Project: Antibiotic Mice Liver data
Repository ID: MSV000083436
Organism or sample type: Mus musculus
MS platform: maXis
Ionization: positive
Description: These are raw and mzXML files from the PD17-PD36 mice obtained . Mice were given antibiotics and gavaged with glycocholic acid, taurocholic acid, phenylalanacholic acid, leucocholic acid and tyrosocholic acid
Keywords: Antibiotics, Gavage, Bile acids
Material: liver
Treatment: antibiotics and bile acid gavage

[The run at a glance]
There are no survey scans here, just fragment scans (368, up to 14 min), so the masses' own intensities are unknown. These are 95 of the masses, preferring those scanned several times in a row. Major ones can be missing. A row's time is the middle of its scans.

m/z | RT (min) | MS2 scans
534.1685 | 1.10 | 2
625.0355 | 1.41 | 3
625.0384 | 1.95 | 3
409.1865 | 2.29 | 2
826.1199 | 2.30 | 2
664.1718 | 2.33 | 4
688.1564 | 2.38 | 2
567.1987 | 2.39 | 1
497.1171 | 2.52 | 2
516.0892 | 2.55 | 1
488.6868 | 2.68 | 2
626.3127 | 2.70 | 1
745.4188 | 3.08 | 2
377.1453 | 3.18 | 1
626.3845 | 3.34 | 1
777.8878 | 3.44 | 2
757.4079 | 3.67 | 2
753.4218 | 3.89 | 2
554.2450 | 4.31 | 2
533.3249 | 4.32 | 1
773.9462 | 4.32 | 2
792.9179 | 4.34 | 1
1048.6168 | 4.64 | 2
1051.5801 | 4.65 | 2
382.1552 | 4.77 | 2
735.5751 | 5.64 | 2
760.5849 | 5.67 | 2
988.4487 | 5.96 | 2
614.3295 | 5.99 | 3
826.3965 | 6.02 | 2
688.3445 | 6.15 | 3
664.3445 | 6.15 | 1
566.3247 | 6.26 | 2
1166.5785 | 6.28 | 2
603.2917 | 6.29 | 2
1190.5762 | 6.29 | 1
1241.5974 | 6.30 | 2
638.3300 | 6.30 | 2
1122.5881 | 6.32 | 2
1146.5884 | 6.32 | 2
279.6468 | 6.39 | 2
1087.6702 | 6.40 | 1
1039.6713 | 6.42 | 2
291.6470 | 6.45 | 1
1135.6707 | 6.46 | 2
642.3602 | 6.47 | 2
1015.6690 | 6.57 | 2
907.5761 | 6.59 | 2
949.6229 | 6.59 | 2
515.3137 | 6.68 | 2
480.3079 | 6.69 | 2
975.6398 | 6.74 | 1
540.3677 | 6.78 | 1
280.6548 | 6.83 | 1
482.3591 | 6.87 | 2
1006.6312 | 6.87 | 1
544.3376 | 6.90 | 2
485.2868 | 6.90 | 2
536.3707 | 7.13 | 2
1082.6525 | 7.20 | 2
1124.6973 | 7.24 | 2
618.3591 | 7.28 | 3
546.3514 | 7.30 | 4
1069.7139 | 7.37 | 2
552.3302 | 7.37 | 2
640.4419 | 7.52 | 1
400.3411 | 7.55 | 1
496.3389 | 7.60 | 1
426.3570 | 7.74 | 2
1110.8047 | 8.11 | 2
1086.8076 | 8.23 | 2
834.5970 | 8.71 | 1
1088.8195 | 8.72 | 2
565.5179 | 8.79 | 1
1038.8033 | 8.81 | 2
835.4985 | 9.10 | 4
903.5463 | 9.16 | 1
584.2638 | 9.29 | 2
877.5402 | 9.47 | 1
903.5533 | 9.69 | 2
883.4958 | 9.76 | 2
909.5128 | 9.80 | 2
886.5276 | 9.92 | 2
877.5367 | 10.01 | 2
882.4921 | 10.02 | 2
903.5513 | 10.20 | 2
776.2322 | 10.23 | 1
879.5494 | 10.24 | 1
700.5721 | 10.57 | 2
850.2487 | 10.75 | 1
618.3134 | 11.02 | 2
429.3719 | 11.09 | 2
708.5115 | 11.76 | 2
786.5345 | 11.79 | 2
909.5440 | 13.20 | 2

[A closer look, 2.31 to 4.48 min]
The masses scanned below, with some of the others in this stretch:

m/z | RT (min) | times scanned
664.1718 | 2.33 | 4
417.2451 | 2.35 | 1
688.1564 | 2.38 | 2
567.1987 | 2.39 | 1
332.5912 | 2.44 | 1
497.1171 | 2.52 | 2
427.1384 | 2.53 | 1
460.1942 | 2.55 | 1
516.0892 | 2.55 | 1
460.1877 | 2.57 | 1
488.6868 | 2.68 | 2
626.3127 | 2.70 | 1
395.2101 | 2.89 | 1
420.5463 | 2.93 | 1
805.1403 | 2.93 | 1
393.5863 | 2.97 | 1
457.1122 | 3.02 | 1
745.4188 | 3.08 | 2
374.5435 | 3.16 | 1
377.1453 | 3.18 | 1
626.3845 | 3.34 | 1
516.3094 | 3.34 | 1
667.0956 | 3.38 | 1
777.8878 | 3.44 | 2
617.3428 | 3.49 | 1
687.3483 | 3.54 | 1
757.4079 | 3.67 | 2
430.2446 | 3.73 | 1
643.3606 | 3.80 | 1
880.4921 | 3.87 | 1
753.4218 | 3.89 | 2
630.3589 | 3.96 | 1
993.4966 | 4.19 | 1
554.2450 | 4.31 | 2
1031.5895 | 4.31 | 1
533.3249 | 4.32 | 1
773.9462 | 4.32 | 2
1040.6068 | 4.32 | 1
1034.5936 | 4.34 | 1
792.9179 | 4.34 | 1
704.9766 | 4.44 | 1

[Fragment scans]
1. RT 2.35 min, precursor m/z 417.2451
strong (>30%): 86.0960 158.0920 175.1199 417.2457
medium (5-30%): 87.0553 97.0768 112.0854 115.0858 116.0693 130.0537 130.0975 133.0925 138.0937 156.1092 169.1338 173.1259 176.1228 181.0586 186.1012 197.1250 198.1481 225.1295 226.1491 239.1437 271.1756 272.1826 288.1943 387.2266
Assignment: Ion C17H33N6O6+, likely [M+H]+ of C17H32N6O6; structure open. Class: Polypeptides.
Fragment ions: 86.0960 = C5H12N+; 87.0553 = C3H7N2O+; 115.0858 = C5H11N2O+; 116.0693 = C5H10NO2+; 130.0975 = C5H12N3O+; 158.0920 = C6H12N3O2+; 169.1338 = C9H17N2O+; 186.1012 = C11H12N3+; 198.1481 = C11H20NO2+; 271.1756 = C12H23N4O3+ loss of C5H10N2O3; 417.2457 = C17H33N6O6+ (precursor)

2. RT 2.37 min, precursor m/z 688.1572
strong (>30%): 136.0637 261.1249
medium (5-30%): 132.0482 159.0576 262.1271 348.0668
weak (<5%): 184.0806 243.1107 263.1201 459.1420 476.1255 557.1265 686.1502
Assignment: C21H35N7O13P2S, seen as [M+H]+; assigned to 3'-Dephosphocoenzyme A, CC(C)(COP(=O)(O)OP(=O)(O)OCC1OC(n2cnc3c(N)ncnc32)C(O)C1O)C(O)C(=O)NCCC(=O)NCCS. Class: Purine nucleotides.
Fragment ions: 132.0482 = C5H10NOS+ from *CCC(=O)NCCS; 159.0576 = C6H11N2OS+
Chance of each structure for C21H35N7O13P2S [M+H]+: 3'-Dephosphocoenzyme A, CC(C)(COP(=O)(O)OP(=O)(O)OCC1OC(n2cnc3c(N)ncnc32)C(O)C1O)C(O)C(=O)NCCC(=O)NCCS (0.97); none of these (0.03)

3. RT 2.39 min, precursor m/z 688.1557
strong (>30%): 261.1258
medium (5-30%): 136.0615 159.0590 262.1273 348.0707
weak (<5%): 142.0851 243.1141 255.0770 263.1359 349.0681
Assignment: C21H35N7O13P2S, seen as [M+H]+; assigned to 3'-Dephosphocoenzyme A, CC(C)(COP(=O)(O)OP(=O)(O)OCC1OC(n2cnc3c(N)ncnc32)C(O)C1O)C(O)C(=O)NCCC(=O)NCCS. Class: Purine nucleotides.
Fragment ions: 136.0615 = C5H6N5+ protonated adenine; 159.0590 = C6H11N2OS+
Chance of each structure for C21H35N7O13P2S [M+H]+: 3'-Dephosphocoenzyme A, CC(C)(COP(=O)(O)OP(=O)(O)OCC1OC(n2cnc3c(N)ncnc32)C(O)C1O)C(O)C(=O)NCCC(=O)NCCS (0.95); none of these (0.05)

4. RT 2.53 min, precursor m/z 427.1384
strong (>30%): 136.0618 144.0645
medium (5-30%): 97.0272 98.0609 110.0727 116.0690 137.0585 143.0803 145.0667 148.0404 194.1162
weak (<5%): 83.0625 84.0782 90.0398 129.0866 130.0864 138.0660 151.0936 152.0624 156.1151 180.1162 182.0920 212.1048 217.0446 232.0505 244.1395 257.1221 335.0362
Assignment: Ion C16H23N6O6S+, likely [M+H]+ of C16H22N6O6S; structure open. Class: 5'-deoxyribonucleosides.
Fragment ions: 97.0272 = C5H5O2+; 136.0618 = C5H6N5+; 137.0585 = C8H9O2+; 143.0803 = C6H11N2O2+; 144.0645 = C6H10NO3+; 194.1162 = C11H16NO2+
Chance of each structure for C16H22N6O6S [M+H]+: CC(=O)NC(CCSCC1OC(n2cnc3c(N)ncnc32)C(O)C1O)C(=O)O (in silico) (0.21); none of these (0.79)

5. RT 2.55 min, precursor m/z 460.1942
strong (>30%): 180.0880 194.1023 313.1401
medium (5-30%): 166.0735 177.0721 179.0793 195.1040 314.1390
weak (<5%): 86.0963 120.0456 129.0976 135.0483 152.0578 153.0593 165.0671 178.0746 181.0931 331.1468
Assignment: C20H25N7O6, seen as [M+H]+; assigned to 5-methyltetrahydrofolic acid, CN1c2c(nc(N)[nH]c2=O)NCC1CNc1ccc(C(=O)NC(CCC(=O)O)C(=O)O)cc1. Class: Pteridines and derivatives.
Fragment ions: 180.0880 = C7H10N5O+ from *C1CNc2nc(N)[nH]c(=O)c2N1C; 313.1401 = C15H17N6O2+ from *C(=O)c1ccc(NCC2CNc3nc(N)[nH]c(=O)c3N2C)cc1; 314.1390 = C19H16N5+
Chance of each structure for C20H25N7O6 [M+H]+: 5-methyltetrahydrofolic acid, CN1c2c(nc(N)[nH]c2=O)NCC1CNc1ccc(C(=O)NC(CCC(=O)O)C(=O)O)cc1 (0.92); none of these (0.08)

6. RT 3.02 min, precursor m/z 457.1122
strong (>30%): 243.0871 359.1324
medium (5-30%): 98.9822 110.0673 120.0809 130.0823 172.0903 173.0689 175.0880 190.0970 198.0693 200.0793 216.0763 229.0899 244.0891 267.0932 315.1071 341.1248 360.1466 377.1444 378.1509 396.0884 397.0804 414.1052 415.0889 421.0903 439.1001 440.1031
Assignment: [M+H]+ of C17H21N4O9P, probably flavin mononucleotide, Cc1cc2nc3c(O)nc(=O)nc-3n(CC(O)C(O)C(O)COP(=O)(O)O)c2cc1C. Class: Pteridines and derivatives.
Fragment ions: 120.0809 = C8H10N+; 173.0689 = C3H14N2O4P+; 190.0970 = C10H12N3O+; 200.0793 = C4H15N3O4P+; 216.0763 = C11H10N3O2+; 243.0871 = C12H11N4O2+ from *n1c2nc(=O)nc(O)c-2nc2cc(C)c(C)cc21; 341.1248 = C15H22N2O5P+ loss of C2N2O4; 359.1324 = C17H19N4O5+ from *CC(O)C(O)C(O)Cn1c2nc(=O)nc(O)c-2nc2cc(C)c(C)cc21; 377.1444 = C17H21N4O6+ loss of HPO3; 378.1509 = C17H22N4O6+•; 414.1052 = C16H21N3O8P+ loss of HNCO; 415.0889 = C16H20N2O9P+ loss of CH2N2; 421.0903 = C17H18N4O7P+ loss of 2 H2O; 439.1001 = C17H20N4O8P+ loss of H2O
Chance of each structure for C17H21N4O9P [M+H]+: flavin mononucleotide, Cc1cc2nc3c(O)nc(=O)nc-3n(CC(O)C(O)C(O)COP(=O)(O)O)c2cc1C (0.80); Cc1cc2nc3c(=O)[nH]c(=O)nc-3n(CC(O)C(OP(=O)(O)O)C(O)CO)c2cc1C (0.03); none of these (0.17)

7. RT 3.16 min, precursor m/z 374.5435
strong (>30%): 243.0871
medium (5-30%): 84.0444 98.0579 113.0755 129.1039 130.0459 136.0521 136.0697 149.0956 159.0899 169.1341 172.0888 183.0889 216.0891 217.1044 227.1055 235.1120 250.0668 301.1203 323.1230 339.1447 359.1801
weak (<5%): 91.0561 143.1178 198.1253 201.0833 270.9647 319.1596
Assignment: Fragments with one fitting formula: 149.0956 C10H13O+, 84.0444 C4H6NO+. No confident formula. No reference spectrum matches.

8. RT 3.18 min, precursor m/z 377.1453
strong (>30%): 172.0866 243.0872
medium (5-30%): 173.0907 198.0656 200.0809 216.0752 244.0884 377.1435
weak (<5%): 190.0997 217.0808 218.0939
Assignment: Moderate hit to Riboflavin, Cc1cc2nc3c(=O)[nH]c(=O)nc-3n(CC(O)C(O)C(O)CO)c2cc1C; C17H20N4O6 as [M+H]+. The formula is firmer than the structure. Belongs to Organoheterocyclic compounds > Pteridines and derivatives.
Fragment ions: 172.0866 = C10H10N3+; 198.0656 = C11H8N3O+ loss of C6H13NO5; 200.0809 = C11H10N3O+ loss of C6H11NO5; 216.0752 = C11H10N3O2+ loss of C6H11NO4; 243.0872 = C12H11N4O2+ loss of C5H10O4; 377.1435 = C17H21N4O6+ (precursor)

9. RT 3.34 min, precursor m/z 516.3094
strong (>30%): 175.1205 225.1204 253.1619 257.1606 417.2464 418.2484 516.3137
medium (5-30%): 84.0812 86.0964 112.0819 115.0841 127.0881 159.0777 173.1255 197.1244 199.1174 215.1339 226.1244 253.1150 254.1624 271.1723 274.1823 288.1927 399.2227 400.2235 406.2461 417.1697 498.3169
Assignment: Fragments with one fitting formula: 86.0964 C5H12N+. No confident formula. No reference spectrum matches.

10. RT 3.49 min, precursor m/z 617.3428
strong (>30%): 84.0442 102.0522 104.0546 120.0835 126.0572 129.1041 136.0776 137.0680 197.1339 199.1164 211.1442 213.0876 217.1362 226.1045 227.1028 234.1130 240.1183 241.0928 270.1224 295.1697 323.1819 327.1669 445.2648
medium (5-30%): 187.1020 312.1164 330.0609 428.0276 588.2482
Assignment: Fragments with one fitting formula: 84.0442 C4H6NO+. No confident formula. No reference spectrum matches.

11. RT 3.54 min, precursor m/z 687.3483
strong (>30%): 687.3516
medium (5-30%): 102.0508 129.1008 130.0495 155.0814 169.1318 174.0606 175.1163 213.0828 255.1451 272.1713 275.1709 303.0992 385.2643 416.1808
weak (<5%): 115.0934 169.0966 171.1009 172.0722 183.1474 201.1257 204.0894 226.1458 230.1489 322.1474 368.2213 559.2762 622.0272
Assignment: Fragments with one fitting formula: 171.1009 C9H15O3+, 169.0966 C8H13N2O2+, 155.0814 C7H11N2O2+, 130.0495 C5H8NO3+. No confident formula. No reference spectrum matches.

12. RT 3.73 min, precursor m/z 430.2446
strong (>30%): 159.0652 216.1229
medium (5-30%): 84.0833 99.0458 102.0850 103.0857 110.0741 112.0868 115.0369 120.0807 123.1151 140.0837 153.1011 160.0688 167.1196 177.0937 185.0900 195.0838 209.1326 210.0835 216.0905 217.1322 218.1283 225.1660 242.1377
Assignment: Fragments with one fitting formula: 120.0807 C8H10N+, 112.0868 C5H10N3+. No confident formula. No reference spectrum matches.

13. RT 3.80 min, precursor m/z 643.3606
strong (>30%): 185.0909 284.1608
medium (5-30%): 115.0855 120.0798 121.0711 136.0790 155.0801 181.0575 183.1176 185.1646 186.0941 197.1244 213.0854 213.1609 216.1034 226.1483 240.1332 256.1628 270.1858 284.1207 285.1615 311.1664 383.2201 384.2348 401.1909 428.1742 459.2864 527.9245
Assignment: Fragments with one fitting formula: 120.0798 C8H10N+, 115.0855 C5H11N2O+. No confident formula. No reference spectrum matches.

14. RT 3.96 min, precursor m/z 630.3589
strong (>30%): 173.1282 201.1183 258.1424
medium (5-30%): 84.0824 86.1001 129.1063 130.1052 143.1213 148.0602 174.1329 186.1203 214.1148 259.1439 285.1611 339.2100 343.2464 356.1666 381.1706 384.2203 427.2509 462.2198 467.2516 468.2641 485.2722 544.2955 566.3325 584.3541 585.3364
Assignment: Fragments with one fitting formula: 173.1282 C8H17N2O2+, 148.0602 C5H10NO4+. No confident formula. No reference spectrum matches.

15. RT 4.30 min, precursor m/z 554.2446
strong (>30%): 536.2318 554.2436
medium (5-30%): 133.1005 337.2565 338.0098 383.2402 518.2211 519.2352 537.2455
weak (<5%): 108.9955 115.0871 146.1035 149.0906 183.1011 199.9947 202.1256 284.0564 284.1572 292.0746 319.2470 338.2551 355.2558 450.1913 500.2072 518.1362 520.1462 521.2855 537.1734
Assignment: Precursor loses H2O to 536.2318, 2 H2O to 518.2211. Fragments with one fitting formula: 133.1005 C10H13+. No confident formula. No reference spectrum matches.

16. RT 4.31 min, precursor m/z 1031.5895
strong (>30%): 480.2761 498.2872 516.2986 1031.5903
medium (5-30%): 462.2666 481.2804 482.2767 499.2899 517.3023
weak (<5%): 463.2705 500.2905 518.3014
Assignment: The ion is C52H91N2O14S2+. Class: Steroids and steroid derivatives.
Fragment ions: 480.2761 = C26H42NO5S+; 482.2767 = C22H44NO8S+; 1031.5903 = C52H91N2O14S2+ (precursor)

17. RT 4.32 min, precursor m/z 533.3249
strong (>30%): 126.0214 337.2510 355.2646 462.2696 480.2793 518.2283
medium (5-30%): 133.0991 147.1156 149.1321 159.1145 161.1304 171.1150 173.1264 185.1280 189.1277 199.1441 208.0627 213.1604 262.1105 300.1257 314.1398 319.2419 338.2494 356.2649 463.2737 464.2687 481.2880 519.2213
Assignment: Ion C26H49N2O7S+, likely [M+NH4]+ of C26H45NO7S; structure open. Class: Steroids and steroid derivatives.
Fragment ions: 126.0214 = C2H8NO3S+; 147.1156 = C11H15+; 149.1321 = C11H17+; 185.1280 = C9H17N2O2+; 199.1441 = C10H19N2O2+; 208.0627 = C7H14NO4S+; 262.1105 = C11H20NO4S+; 300.1257 = C14H22NO4S+; 314.1398 = C15H24NO4S+; 319.2419 = C24H31+; 338.2494 = C20H36NOS+ loss of C6H13NO6; 355.2646 = C21H39O2S+ loss of C5H10N2O5; 464.2687 = C25H40N2O4S+•

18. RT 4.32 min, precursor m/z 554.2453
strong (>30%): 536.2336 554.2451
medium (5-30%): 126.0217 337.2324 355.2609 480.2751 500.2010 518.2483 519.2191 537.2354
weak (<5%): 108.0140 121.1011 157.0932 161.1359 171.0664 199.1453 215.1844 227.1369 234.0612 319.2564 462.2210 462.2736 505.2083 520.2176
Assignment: Precursor loses H2O to 536.2336. Fragments with one fitting formula: 121.1011 C9H13+. No confident formula. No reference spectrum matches.

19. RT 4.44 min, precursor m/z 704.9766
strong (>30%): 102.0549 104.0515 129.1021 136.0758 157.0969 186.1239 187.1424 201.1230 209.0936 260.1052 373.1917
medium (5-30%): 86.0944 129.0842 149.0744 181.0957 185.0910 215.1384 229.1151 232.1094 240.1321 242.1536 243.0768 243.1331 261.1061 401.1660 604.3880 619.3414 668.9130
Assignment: Fragments with one fitting formula: 157.0969 C7H13N2O2+, 136.0758 C8H10NO+, 129.1021 C6H13N2O+, 102.0549 C4H8NO2+. No confident formula. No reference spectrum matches.

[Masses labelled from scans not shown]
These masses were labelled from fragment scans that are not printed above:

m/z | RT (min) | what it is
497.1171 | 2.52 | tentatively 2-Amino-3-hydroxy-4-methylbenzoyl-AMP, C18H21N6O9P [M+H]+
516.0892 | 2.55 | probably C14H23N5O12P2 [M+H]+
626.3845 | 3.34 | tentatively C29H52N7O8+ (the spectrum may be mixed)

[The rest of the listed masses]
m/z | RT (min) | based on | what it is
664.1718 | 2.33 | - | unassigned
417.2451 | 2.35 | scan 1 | probably C17H32N6O6 [M+H]+
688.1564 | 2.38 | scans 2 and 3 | 3'-Dephosphocoenzyme A, C21H35N7O13P2S [M+H]+
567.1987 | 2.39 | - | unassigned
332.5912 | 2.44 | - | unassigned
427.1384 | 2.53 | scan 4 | probably C16H22N6O6S [M+H]+
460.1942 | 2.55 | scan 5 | 5-methyltetrahydrofolic acid, C20H25N7O6 [M+H]+
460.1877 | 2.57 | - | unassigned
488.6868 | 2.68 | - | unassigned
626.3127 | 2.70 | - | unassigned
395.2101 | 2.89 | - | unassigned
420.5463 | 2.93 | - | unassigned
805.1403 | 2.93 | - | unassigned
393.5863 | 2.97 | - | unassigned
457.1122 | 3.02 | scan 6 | likely flavin mononucleotide, C17H21N4O9P [M+H]+
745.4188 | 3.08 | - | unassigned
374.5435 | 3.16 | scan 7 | unassigned
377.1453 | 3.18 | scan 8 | tentatively Riboflavin or an isomer, C17H20N4O6 [M+H]+
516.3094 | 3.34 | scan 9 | unassigned
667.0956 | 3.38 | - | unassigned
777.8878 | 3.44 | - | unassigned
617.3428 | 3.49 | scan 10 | unassigned
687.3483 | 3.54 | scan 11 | unassigned
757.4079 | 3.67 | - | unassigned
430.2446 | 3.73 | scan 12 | unassigned
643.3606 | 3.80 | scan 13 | unassigned
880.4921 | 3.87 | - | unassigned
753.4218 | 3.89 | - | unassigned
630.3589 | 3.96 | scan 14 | unassigned
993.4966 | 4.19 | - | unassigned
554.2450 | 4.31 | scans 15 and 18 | unassigned
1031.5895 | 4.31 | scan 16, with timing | probably [2M+H]+ of the molecule that gives 533.3249 (C26H45NO7S)
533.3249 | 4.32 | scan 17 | probably C26H45NO7S [M+NH4]+
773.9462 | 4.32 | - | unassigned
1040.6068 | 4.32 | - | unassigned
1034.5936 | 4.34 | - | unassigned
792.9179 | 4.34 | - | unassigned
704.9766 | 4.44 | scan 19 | unassigned

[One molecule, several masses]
- At 4.32 min, 2 masses probably come from one molecule, C26H45NO7S: 533.3249 [M+NH4]+ and 1031.5895 [2M+H]+.